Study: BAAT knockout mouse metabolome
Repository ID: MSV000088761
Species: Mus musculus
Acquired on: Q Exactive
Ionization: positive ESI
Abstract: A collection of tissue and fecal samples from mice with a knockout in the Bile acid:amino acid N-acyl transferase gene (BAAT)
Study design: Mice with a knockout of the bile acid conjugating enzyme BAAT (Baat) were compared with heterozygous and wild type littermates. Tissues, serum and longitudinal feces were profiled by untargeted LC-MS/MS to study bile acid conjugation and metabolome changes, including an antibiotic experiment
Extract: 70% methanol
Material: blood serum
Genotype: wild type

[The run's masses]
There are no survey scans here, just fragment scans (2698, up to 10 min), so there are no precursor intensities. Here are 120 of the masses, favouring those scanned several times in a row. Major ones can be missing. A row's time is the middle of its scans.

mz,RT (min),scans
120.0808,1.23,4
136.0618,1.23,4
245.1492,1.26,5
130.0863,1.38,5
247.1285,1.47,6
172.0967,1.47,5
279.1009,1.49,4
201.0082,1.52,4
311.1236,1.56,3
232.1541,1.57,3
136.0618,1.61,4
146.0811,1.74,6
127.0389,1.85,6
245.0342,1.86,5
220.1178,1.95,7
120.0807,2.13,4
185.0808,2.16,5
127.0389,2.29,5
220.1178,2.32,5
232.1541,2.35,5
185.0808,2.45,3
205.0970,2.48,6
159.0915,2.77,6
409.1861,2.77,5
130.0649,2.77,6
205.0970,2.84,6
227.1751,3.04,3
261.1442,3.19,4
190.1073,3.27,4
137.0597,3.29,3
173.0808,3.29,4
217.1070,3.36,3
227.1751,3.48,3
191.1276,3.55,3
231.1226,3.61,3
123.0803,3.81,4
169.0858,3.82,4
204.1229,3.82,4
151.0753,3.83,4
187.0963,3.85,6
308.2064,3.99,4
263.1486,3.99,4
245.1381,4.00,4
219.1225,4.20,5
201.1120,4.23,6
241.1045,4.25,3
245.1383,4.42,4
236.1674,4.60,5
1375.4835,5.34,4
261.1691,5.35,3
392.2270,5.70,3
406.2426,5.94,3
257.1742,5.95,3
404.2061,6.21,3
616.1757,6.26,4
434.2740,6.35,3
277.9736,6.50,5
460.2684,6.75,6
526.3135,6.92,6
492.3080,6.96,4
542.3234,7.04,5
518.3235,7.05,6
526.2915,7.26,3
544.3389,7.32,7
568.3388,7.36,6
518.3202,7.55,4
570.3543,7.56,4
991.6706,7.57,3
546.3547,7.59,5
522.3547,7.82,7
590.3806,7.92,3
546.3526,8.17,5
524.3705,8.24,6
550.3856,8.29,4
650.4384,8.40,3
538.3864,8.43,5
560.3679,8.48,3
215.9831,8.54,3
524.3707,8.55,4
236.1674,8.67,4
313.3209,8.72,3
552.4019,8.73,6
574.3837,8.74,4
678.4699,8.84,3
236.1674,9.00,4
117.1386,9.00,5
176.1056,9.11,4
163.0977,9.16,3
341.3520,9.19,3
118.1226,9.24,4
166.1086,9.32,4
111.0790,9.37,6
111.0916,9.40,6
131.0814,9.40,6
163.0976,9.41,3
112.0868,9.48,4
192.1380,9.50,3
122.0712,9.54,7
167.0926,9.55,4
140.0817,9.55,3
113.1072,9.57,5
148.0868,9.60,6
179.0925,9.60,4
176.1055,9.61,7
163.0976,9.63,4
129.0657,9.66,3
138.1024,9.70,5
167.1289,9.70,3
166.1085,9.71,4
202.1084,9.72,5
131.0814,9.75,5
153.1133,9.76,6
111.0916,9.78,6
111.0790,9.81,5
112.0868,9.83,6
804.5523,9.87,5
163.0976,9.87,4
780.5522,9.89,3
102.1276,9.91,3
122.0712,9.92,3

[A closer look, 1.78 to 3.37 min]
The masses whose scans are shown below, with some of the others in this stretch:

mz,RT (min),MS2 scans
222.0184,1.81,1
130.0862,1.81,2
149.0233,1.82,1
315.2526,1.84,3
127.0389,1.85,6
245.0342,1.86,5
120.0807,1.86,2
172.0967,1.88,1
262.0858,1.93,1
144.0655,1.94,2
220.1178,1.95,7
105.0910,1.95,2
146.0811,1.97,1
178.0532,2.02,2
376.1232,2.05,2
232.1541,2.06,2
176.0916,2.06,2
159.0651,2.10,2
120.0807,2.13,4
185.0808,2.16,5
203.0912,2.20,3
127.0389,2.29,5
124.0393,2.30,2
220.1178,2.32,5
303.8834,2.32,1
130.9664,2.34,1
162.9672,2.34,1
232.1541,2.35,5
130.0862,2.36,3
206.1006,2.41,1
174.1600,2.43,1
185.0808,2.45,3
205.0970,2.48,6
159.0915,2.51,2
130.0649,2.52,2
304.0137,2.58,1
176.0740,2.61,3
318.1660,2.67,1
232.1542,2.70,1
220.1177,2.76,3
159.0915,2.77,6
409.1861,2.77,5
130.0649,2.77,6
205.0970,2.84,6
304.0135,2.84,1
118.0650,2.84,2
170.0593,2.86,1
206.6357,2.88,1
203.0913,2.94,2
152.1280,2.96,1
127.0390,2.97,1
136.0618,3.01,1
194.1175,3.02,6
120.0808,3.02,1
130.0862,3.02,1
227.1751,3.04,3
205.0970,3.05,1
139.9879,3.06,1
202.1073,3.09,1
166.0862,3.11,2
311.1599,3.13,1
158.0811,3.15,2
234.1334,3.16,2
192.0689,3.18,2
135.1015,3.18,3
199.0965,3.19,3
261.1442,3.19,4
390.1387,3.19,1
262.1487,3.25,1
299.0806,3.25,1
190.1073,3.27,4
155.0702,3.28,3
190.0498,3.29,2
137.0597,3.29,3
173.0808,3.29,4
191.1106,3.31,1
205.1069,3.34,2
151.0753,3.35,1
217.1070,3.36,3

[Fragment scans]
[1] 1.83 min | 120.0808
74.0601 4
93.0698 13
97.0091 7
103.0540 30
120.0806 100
Composition C8H10N+; not identified further.
Assigned peaks: 93.0698: C7H9+; 103.0540: C8H7+; 120.0806: C8H10N+ precursor

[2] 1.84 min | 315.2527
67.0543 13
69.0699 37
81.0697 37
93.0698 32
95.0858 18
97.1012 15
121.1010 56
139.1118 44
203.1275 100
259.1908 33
Dibutyl sebacate, C18H34O4, [M+H]+, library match (level 2). SMILES CCCCOC(=O)CCCCCCCCC(=O)OCCCC.
Assigned peaks: 67.0543: C5H7+; 69.0699: C5H9+; 81.0697: C6H9+; 93.0698: C7H9+; 95.0858: C7H11+; 97.1012: C7H13+; 121.1010: C9H13+; 139.1118: C9H15O+; 203.1275: C10H19O4+; 259.1908: C14H27O4+ (piece *OC(=O)CCCCCCCCC(=O)OCCCC)

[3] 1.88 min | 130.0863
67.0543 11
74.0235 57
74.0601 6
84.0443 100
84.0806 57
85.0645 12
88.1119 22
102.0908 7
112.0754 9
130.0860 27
Composition C6H12NO2+; not identified further. Class: Carboxylic acids and derivatives.
Structure candidates for C6H13NO3 [M+H-H2O]+, most likely first: Hydroxyisoleucine, CC(O)C(C)C(N)C(=O)O: 10%; 2-amino-4-hydroxyhexanoic acid, CCC(O)CC(N)C(=O)O: 5%; not listed: 85%
Assigned peaks: 67.0543: C5H7+; 74.0235: C2H4NO2+; 74.0601: C3H8NO+; 84.0443: C4H6NO+; 84.0806: C5H10N+; 85.0645: C5H9O+; 102.0908: C5H12NO+; 112.0754: C6H10NO+; 130.0860: C6H12NO2+ precursor

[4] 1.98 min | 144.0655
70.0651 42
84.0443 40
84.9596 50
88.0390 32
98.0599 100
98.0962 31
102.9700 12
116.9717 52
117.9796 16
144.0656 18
Composition C6H10NO3+; not identified further.
Assigned peaks: 70.0651: C4H8N+; 84.0443: C4H6NO+; 88.0390: C3H6NO2+; 98.0599: C5H8NO+; 144.0656: C6H10NO3+ precursor

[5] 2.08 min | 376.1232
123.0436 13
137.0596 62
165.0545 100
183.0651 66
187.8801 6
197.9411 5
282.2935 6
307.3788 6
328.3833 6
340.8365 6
Ion C15H22NO10+, likely [M+NH4]+ of C15H18O10; structure open.
Structure candidates for C15H18O10 [M+NH4]+, most likely first: O=C(O)CCc1cc(O)cc(OC2OC(C(=O)O)C(O)C(O)C2O)c1: 8%; O=C(CCc1cc(O)cc(O)c1)OC1OC(C(=O)O)C(O)C(O)C1O (in silico): 3%; not listed: 89%
Assigned peaks: 123.0436: C7H7O2+; 137.0596: C8H9O2+; 165.0545: C9H9O3+; 183.0651: C9H11O4+

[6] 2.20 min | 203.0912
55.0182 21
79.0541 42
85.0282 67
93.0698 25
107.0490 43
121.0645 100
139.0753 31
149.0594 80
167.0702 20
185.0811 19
Best ion formula, uncertain: C9H15O5+.
Assigned peaks: 55.0182: C3H3O+; 79.0541: C6H7+; 85.0282: C4H5O2+; 93.0698: C7H9+; 107.0490: C7H7O+; 121.0645: C8H9O+; 139.0753: C8H11O2+; 149.0594: C9H9O2+; 167.0702: C9H11O3+; 185.0811: C9H13O4+

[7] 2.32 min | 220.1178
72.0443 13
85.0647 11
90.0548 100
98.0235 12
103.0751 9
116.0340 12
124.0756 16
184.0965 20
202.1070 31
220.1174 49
Composition C9H18NO5+; not identified further.
Assigned peaks: 72.0443: C3H6NO+; 85.0647: C5H9O+; 90.0548: C3H8NO2+; 98.0235: C4H4NO2+; 103.0751: C5H11O2+; 116.0340: C4H6NO3+; 124.0756: C7H10NO+; 184.0965: C9H14NO3+; 202.1070: C9H16NO4+; 220.1174: C9H18NO5+ precursor

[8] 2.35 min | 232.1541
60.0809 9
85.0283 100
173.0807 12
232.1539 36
Lipid CAR 4:0 (C11H22NO4, [M]+), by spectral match. Branching and the place of the chain on the backbone are not determined.
Assigned peaks: 60.0809: C3H10N+; 85.0283: C4H5O2+; 173.0807: C8H13O4+; 232.1539: C11H22NO4+ precursor

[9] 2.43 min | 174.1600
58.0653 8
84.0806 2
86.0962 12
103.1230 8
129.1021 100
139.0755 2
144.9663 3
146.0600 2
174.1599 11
Composition C8H20N3O+; not identified further.
Structure candidates for C8H19N3O [M+H]+, most likely first: 1-[3-(dimethylamino)propyl]-3-ethylurea, CCNC(=O)NCCCN(C)C: 20%; not listed: 80%
Assigned peaks: 58.0653: C3H8N+; 86.0962: C5H12N+; 103.1230: C5H15N2+; 129.1021: C6H13N2O+; 174.1599: C8H20N3O+ precursor

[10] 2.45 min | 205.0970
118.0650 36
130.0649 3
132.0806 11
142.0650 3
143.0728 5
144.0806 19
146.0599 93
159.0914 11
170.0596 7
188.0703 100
Putatively Tryptophan (C11H12N2O2, [M+H]+): NC(Cc1c[nH]c2ccccc12)C(=O)O.
Assigned peaks: 118.0650: C8H8N+ (piece *c1c[nH]c2ccccc12); 130.0649: C9H8N+ indolylmethyl (quinolinium); 132.0806: C9H10N+ (piece *Cc1c[nH]c2ccccc12); 142.0650: C10H8N+; 144.0806: C10H10N+; 146.0599: C9H8NO+; 159.0914: C10H11N2+ tryptophan immonium; 170.0596: C11H8NO+; 188.0703: C11H10NO2+

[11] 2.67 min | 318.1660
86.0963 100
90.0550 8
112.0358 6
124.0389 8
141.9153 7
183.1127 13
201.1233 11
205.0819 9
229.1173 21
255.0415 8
Ion C13H24N3O6+, likely [M+H]+ of C13H23N3O6; structure open.
Structure candidates for C13H23N3O6 [M+H]+, most likely first: Ile-Asp-Ala, CCC(C)C(N)C(=O)NC(CC(=O)O)C(=O)NC(C)C(=O)O: 43%; Leu-Asp-Ala, CC(C)CC(N)C(=O)NC(CC(=O)O)C(=O)NC(C)C(=O)O: 9%; not listed: 48%
Assigned peaks: 86.0963: C5H12N+; 90.0550: C3H8NO2+; 124.0389: C6H6NO2+; 183.1127: C9H15N2O2+; 201.1233: C9H17N2O3+; 205.0819: C7H13N2O5+; 229.1173: C10H17N2O4+

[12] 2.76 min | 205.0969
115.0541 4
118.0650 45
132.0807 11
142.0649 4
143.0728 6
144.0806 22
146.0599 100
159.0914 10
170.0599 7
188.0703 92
Putatively Tryptophan (C11H12N2O2, [M+H]+): NC(Cc1c[nH]c2ccccc12)C(=O)O.
Assigned peaks: 115.0541: C9H7+; 118.0650: C8H8N+ (piece *c1c[nH]c2ccccc12); 132.0807: C9H10N+ (piece *Cc1c[nH]c2ccccc12); 142.0649: C10H8N+; 144.0806: C10H10N+; 146.0599: C9H8NO+; 159.0914: C10H11N2+ tryptophan immonium; 170.0599: C11H8NO+; 188.0703: C11H10NO2+

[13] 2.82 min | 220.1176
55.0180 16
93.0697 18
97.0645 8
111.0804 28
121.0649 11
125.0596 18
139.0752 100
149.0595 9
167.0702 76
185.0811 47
Composition C9H18NO5+; not identified further.
Assigned peaks: 55.0180: C3H3O+; 93.0697: C7H9+; 97.0645: C6H9O+; 111.0804: C7H11O+; 121.0649: C8H9O+; 125.0596: C7H9O2+; 139.0752: C8H11O2+; 149.0595: C9H9O2+; 167.0702: C9H11O3+; 185.0811: C9H13O4+

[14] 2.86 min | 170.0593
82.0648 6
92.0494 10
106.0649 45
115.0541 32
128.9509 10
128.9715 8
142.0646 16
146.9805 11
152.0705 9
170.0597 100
Best ion formula, uncertain: C11H8NO+.

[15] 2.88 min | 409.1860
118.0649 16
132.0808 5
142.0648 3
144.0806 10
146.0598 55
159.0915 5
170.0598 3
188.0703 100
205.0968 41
Appears at about the same time as scan 12, and the two masses fit one molecule, C11H12N2O2, as [M+H]+ there and [2M+H]+ here. The ion is then C22H25N4O4+.
Assigned peaks: 118.0649: C8H8N+; 132.0808: C9H10N+; 144.0806: C10H10N+; 146.0598: C9H8NO+; 159.0915: C10H11N2+; 188.0703: C11H10NO2+; 205.0968: C11H13N2O2+

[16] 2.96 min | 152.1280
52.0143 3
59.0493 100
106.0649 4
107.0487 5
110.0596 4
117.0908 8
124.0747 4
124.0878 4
Ion C6H18NO3+, likely [M+NH4]+ of C6H14O3; structure open. Class: Organooxygen compounds.
Structure candidates for C6H14O3 [M+NH4]+, most likely first: poly(propylene glycol) macromolecule, CC(O)COC(C)CO: 12%; 1,1'-oxydi-2-propanol, CC(O)COCC(C)O: 12%; 2-(1-hydroxypropan-2-yloxy)propan-1-ol, CC(CO)OC(C)CO: 5%; not listed: 71%
Assigned peaks: 59.0493: C3H7O+; 117.0908: C6H13O2+

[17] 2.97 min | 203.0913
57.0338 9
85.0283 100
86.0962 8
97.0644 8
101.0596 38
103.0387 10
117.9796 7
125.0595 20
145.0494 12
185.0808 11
Composition C9H15O5+; not identified further.
Assigned peaks: 57.0338: C3H5O+; 85.0283: C4H5O2+; 97.0644: C6H9O+; 101.0596: C5H9O2+; 103.0387: C4H7O3+; 125.0595: C7H9O2+; 145.0494: C6H9O4+; 185.0808: C9H13O4+

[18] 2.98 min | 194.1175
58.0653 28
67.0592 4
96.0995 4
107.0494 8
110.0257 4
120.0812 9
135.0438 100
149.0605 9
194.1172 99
Tentatively (4-carboxyphenyl)methyl-trimethylazanium, C[N+](C)(C)Cc1ccc(C(=O)O)cc1 (C11H16NO2, [M]+).
Structure candidates for C11H16NO2 [M]+, most likely first: (4-carboxyphenyl)methyl-trimethylazanium, C[N+](C)(C)Cc1ccc(C(=O)O)cc1: 57%; (3-carboxyphenyl)methyl-trimethylazanium, C[N+](C)(C)Cc1cccc(C(=O)O)c1: 6%; not listed: 37%
Assigned peaks: 58.0653: C3H8N+; 107.0494: C7H7O+; 120.0812: C8H10N+; 135.0438: C8H7O2+; 149.0605: C9H9O2+; 194.1172: C11H16NO2+ precursor

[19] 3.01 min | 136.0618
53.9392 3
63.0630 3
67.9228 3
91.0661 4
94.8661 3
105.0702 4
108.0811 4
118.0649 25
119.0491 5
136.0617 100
Best ion formula, uncertain: C5H6N5+.

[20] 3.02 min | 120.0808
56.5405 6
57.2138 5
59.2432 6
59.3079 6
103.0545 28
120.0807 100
Composition C8H10N+; not identified further. A better scan would help confirm this.
Assigned peaks: 103.0545: C8H7+; 120.0807: C8H10N+ precursor

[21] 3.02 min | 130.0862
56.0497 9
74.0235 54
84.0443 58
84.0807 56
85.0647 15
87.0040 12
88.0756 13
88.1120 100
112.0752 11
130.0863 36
Composition C6H12NO2+; not identified further.
Structure candidates for C6H13NO3 [M+H-H2O]+, most likely first: Hydroxyisoleucine, CC(O)C(C)C(N)C(=O)O: 10%; 2-amino-4-hydroxyhexanoic acid, CCC(O)CC(N)C(=O)O: 5%; not listed: 85%
Assigned peaks: 56.0497: C3H6N+; 74.0235: C2H4NO2+; 84.0443: C4H6NO+; 84.0807: C5H10N+; 85.0647: C5H9O+; 88.0756: C4H10NO+; 112.0752: C6H10NO+; 130.0863: C6H12NO2+ precursor

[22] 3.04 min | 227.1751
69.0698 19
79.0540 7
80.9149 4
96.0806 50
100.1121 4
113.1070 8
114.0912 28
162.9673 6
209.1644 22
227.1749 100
Composition C12H23N2O2+; not identified further.
Assigned peaks: 69.0698: C5H9+; 79.0540: C6H7+; 96.0806: C6H10N+; 100.1121: C6H14N+; 113.1070: C6H13N2+; 114.0912: C6H12NO+; 209.1644: C12H21N2O+; 227.1749: C12H23N2O2+ precursor

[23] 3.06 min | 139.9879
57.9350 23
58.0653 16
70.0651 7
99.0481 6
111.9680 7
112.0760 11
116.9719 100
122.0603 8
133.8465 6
Reads as inorganic or metal-containing ion. A better scan would help confirm this.

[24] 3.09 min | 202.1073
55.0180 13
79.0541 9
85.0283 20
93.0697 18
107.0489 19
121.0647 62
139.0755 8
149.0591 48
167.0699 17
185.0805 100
Ion C9H16NO4+, likely [M+NH4]+ of C9H12O4; structure open.
Structure candidates for C9H12O4 [M+NH4]+, most likely first: O=C1CCC(CC2CCC(=O)O2)O1 (in silico): 16%; 2-methylidene-4-(5-oxooxolan-2-yl)butanoic acid, C=C(CCC1CCC(=O)O1)C(=O)O: 3%; not listed: 81%
Assigned peaks: 55.0180: C3H3O+; 79.0541: C6H7+; 85.0283: C4H5O2+; 93.0697: C7H9+; 107.0489: C7H7O+; 121.0647: C8H9O+; 139.0755: C8H11O2+; 149.0591: C9H9O2+; 167.0699: C9H11O3+; 185.0805: C9H13O4+

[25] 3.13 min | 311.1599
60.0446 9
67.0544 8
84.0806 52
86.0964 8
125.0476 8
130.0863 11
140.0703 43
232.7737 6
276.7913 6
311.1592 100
Ion C15H23N2O5+, likely [M+H]+ of C15H22N2O5; structure open.
Assigned peaks: 60.0446: C2H6NO+; 67.0544: C5H7+; 84.0806: C5H10N+; 86.0964: C5H12N+; 125.0476: C6H7NO2+•; 130.0863: C6H12NO2+; 140.0703: C7H10NO2+; 311.1592: C15H23N2O5+ precursor

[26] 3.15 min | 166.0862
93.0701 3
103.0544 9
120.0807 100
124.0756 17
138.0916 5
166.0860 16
[M+H]+ of Phenylalanine (C9H11NO2); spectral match. OC(=O)C(N)Cc1ccccc1.
Assigned peaks: 93.0701: C7H9+; 103.0544: C8H7+; 120.0807: C8H10N+; 166.0860: C9H12NO2+ precursor

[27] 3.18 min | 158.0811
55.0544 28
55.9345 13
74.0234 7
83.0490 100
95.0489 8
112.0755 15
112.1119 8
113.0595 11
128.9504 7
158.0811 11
Ion C7H12NO3+, likely [M+H]+ of C7H11NO3; structure open.
Structure candidates for C7H11NO3 [M+H]+, most likely first: CC(C)=CC(=O)NCC(=O)O: 6%; Tiglylglycine, CC=C(C)C(=O)NCC(=O)O: 4%; not listed: 90%
Assigned peaks: 55.0544: C4H7+; 74.0234: C2H4NO2+; 83.0490: C5H7O+; 95.0489: C6H7O+; 112.0755: C6H10NO+; 113.0595: C6H9O2+; 158.0811: C7H12NO3+ precursor

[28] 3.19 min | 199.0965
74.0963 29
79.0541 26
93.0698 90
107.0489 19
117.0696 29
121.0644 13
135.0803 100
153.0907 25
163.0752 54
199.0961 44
Composition C10H15O4+; not identified further.
Assigned peaks: 79.0541: C6H7+; 93.0698: C7H9+; 107.0489: C7H7O+; 117.0696: C9H9+; 121.0644: C8H9O+; 135.0803: C9H11O+; 153.0907: C9H13O2+; 163.0752: C10H11O2+; 199.0961: C10H15O4+ precursor

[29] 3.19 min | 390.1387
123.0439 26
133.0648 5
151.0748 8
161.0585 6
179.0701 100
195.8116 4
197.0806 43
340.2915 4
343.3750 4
Ion C16H24NO10+, likely [M+NH4]+ of C16H20O10; structure open. Class: Organooxygen compounds.
Assigned peaks: 123.0439: C7H7O2+; 133.0648: C9H9O+; 151.0748: C9H11O2+; 161.0585: C10H9O2+; 179.0701: C10H11O3+; 197.0806: C10H13O4+

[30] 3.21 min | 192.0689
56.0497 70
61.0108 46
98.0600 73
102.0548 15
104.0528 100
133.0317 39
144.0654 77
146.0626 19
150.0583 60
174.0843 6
[M+H]+, C7H13NO3S, CSCCC(NC(C)=O)C(=O)O, N-acetyl-dl-methionine [level 2] Ambiguous: CCCC(=O)NC(CS)C(=O)O fits too.
Assigned peaks: 56.0497: C3H6N+; 61.0108: C2H5S+; 98.0600: C5H8NO+; 102.0548: C4H8NO2+; 104.0528: C4H10NS+; 133.0317: C5H9O2S+; 144.0654: C6H10NO3+; 146.0626: C6H12NOS+; 150.0583: C5H12NO2S+

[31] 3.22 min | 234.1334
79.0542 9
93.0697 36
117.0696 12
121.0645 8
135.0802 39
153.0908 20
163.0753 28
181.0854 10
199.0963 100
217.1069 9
Composition C10H20NO5+; not identified further.
Assigned peaks: 79.0542: C6H7+; 93.0697: C7H9+; 117.0696: C9H9+; 121.0645: C8H9O+; 135.0802: C9H11O+; 153.0908: C9H13O2+; 163.0753: C10H11O2+; 181.0854: C10H13O3+; 199.0963: C10H15O4+; 217.1069: C10H17O5+

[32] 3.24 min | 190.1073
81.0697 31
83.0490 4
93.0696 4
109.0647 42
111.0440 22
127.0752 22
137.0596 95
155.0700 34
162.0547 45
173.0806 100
Ion C8H16NO4+, likely [M+NH4]+ of C8H12O4; structure open.
Assigned peaks: 81.0697: C6H9+; 109.0647: C7H9O+; 111.0440: C6H7O2+; 127.0752: C7H11O2+; 137.0596: C8H9O2+; 155.0700: C8H11O3+; 173.0806: C8H13O4+

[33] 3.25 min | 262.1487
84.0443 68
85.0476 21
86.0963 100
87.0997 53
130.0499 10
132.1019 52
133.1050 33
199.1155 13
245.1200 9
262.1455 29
Best ion formula, uncertain: C11H21N2O5+. What was isolated is the M+1 isotope of that ion.

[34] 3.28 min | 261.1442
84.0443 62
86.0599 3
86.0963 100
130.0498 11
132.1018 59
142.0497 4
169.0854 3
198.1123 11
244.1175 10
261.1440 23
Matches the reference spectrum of gamma-Glutamylleucine. Formula C11H20N2O5, ion [M+H]+, structure CC(C)CC(N=C(O)CCC(N)C(=O)O)C(=O)O. No standard was run, so an isomer is possible.
Assigned peaks: 84.0443: C4H6NO+; 86.0599: C4H8NO+; 86.0963: C5H12N+; 130.0498: C5H8NO3+; 132.1018: C6H14NO2+; 142.0497: C6H8NO3+; 169.0854: C9H13O3+; 198.1123: C10H16NO3+; 244.1175: C11H18NO5+; 261.1440: C11H21N2O5+ precursor

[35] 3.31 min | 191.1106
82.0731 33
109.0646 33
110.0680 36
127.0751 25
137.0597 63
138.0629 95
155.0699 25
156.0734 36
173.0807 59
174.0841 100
Composition C8H16NO4+; not identified further. What was isolated is the M+1 isotope of that ion.

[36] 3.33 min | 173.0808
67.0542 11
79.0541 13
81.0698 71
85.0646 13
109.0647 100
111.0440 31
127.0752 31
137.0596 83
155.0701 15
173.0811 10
Appears at about the same time as scan 32, and together they fit one molecule, C8H12O4, as [M+NH4]+ there and [M+H]+ here. So this ion is probably C8H13O4+.
Assigned peaks: 67.0542: C5H7+; 79.0541: C6H7+; 81.0698: C6H9+; 85.0646: C5H9O+; 109.0647: C7H9O+; 111.0440: C6H7O2+; 127.0752: C7H11O2+; 137.0596: C8H9O2+; 155.0701: C8H11O3+; 173.0811: C8H13O4+ precursor

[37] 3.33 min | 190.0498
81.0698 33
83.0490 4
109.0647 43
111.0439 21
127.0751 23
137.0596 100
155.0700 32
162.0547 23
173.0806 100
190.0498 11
Composition C10H8NO3+; not identified further. Some main peaks are unassigned, so the spectrum may be mixed.

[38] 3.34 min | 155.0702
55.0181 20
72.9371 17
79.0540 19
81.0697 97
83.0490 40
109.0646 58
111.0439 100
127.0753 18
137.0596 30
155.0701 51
Elutes with scan 32, and together they fit one molecule, C8H12O4, as [M+NH4]+ there and [M+H-H2O]+ here. So this ion is probably C8H11O3+.
Assigned peaks: 55.0181: C3H3O+; 79.0540: C6H7+; 81.0697: C6H9+; 83.0490: C5H7O+; 109.0646: C7H9O+; 111.0439: C6H7O2+; 127.0753: C7H11O2+; 137.0596: C8H9O2+; 155.0701: C8H11O3+ precursor

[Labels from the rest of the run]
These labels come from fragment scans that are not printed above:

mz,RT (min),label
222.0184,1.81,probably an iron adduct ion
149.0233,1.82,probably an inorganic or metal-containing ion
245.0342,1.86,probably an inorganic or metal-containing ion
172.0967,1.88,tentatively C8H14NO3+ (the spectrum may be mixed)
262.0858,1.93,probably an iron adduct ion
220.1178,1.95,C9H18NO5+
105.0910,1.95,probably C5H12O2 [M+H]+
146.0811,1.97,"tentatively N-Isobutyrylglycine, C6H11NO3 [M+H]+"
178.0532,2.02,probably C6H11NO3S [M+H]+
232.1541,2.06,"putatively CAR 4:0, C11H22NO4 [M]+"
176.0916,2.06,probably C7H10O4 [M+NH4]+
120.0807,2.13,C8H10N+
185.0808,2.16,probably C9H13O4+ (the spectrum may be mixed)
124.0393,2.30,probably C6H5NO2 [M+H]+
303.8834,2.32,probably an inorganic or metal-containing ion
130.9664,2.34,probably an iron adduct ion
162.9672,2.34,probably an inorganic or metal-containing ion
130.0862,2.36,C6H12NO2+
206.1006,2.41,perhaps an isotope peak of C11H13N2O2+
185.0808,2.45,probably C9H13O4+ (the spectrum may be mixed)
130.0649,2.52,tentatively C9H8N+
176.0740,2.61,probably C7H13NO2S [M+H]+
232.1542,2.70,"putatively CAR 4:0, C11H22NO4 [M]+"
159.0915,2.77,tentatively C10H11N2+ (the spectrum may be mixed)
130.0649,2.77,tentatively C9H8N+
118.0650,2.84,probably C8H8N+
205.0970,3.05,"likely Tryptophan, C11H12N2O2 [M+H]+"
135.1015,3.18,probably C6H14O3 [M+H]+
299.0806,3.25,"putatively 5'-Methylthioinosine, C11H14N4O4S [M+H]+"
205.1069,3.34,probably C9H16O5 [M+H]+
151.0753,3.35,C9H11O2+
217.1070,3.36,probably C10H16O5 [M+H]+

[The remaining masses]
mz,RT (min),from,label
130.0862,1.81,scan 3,C6H12NO2+
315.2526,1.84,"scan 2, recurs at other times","putatively Dibutyl sebacate, C18H34O4 [M+H]+, usually a lab contaminant (perhaps background, or a peak's tail)"
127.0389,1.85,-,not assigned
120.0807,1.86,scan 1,C8H10N+
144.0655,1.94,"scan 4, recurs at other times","C6H10NO3+ (perhaps background, or a peak's tail)"
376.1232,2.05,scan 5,probably C15H18O10 [M+NH4]+
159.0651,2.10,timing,probably [M+H]+ of the molecule that gives 176.0916 (C7H10O4)
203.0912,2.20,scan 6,tentatively C9H15O5+
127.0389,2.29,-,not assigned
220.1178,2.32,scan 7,C9H18NO5+
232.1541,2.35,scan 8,"putatively CAR 4:0, C11H22NO4 [M]+"
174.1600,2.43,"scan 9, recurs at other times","C8H20N3O+ (perhaps background, or a peak's tail)"
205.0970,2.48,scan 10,"putatively Tryptophan, C11H12N2O2 [M+H]+"
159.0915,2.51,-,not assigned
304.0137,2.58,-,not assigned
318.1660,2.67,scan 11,probably C13H23N3O6 [M+H]+
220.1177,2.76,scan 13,C9H18NO5+
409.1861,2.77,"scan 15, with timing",probably [2M+H]+ of the molecule that gives 205.0970 (putatively Tryptophan)
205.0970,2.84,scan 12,"putatively Tryptophan, C11H12N2O2 [M+H]+"
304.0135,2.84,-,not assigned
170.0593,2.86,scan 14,tentatively C11H8NO+
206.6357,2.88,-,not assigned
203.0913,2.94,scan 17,C9H15O5+
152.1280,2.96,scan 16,probably C6H14O3 [M+NH4]+
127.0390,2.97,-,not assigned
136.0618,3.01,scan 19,tentatively C5H6N5+
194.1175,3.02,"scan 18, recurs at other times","tentatively (4-carboxyphenyl)methyl-trimethylazanium, C11H16NO2 [M]+, usually a lab contaminant (perhaps background, or a peak's tail)"
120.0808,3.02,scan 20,probably C8H10N+
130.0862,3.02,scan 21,C6H12NO2+
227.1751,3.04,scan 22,C12H23N2O2+
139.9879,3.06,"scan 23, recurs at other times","probably an inorganic or metal-containing ion (perhaps background, or a peak's tail)"
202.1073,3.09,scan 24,probably C9H12O4 [M+NH4]+
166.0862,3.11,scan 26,"putatively Phenylalanine, C9H11NO2 [M+H]+"
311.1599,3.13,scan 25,probably C15H22N2O5 [M+H]+
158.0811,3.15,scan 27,probably C7H11NO3 [M+H]+
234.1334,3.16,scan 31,C10H20NO5+
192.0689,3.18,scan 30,"putatively N-acetyl-dl-methionine or an isomer, C7H13NO3S [M+H]+"
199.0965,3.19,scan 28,C10H15O4+
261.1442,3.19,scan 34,"putatively gamma-Glutamylleucine or an isomer, C11H20N2O5 [M+H]+"
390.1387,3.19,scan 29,probably C16H20O10 [M+NH4]+
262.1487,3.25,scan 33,perhaps an isotope peak of C11H21N2O5+
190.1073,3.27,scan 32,probably C8H12O4 [M+NH4]+
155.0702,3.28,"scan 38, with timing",probably [M+H-H2O]+ of the molecule that gives 190.1073 (C8H12O4)
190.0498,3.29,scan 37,probably C10H8NO3+ (the spectrum may be mixed)
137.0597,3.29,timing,probably [M+H-2H2O]+ of the molecule that gives 190.1073 (C8H12O4)
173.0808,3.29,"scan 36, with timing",probably [M+H]+ of the molecule that gives 190.1073 (C8H12O4)
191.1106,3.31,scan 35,perhaps an isotope peak of C8H16NO4+

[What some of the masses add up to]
- At 2.06 min, 2 masses probably come from one molecule, C7H10O4: 176.0916 [M+NH4]+ and 159.0651 [M+H]+.
- At 2.84 min, 2 masses probably come from one molecule, putatively Tryptophan (C11H12N2O2): 205.0970 [M+H]+ and 409.1861 [2M+H]+.
- At 3.27 min, 4 masses probably come from one molecule, C8H12O4: 190.1073 [M+NH4]+, 173.0808 [M+H]+, 155.0702 [M+H-H2O]+ and 137.0597 [M+H-2H2O]+.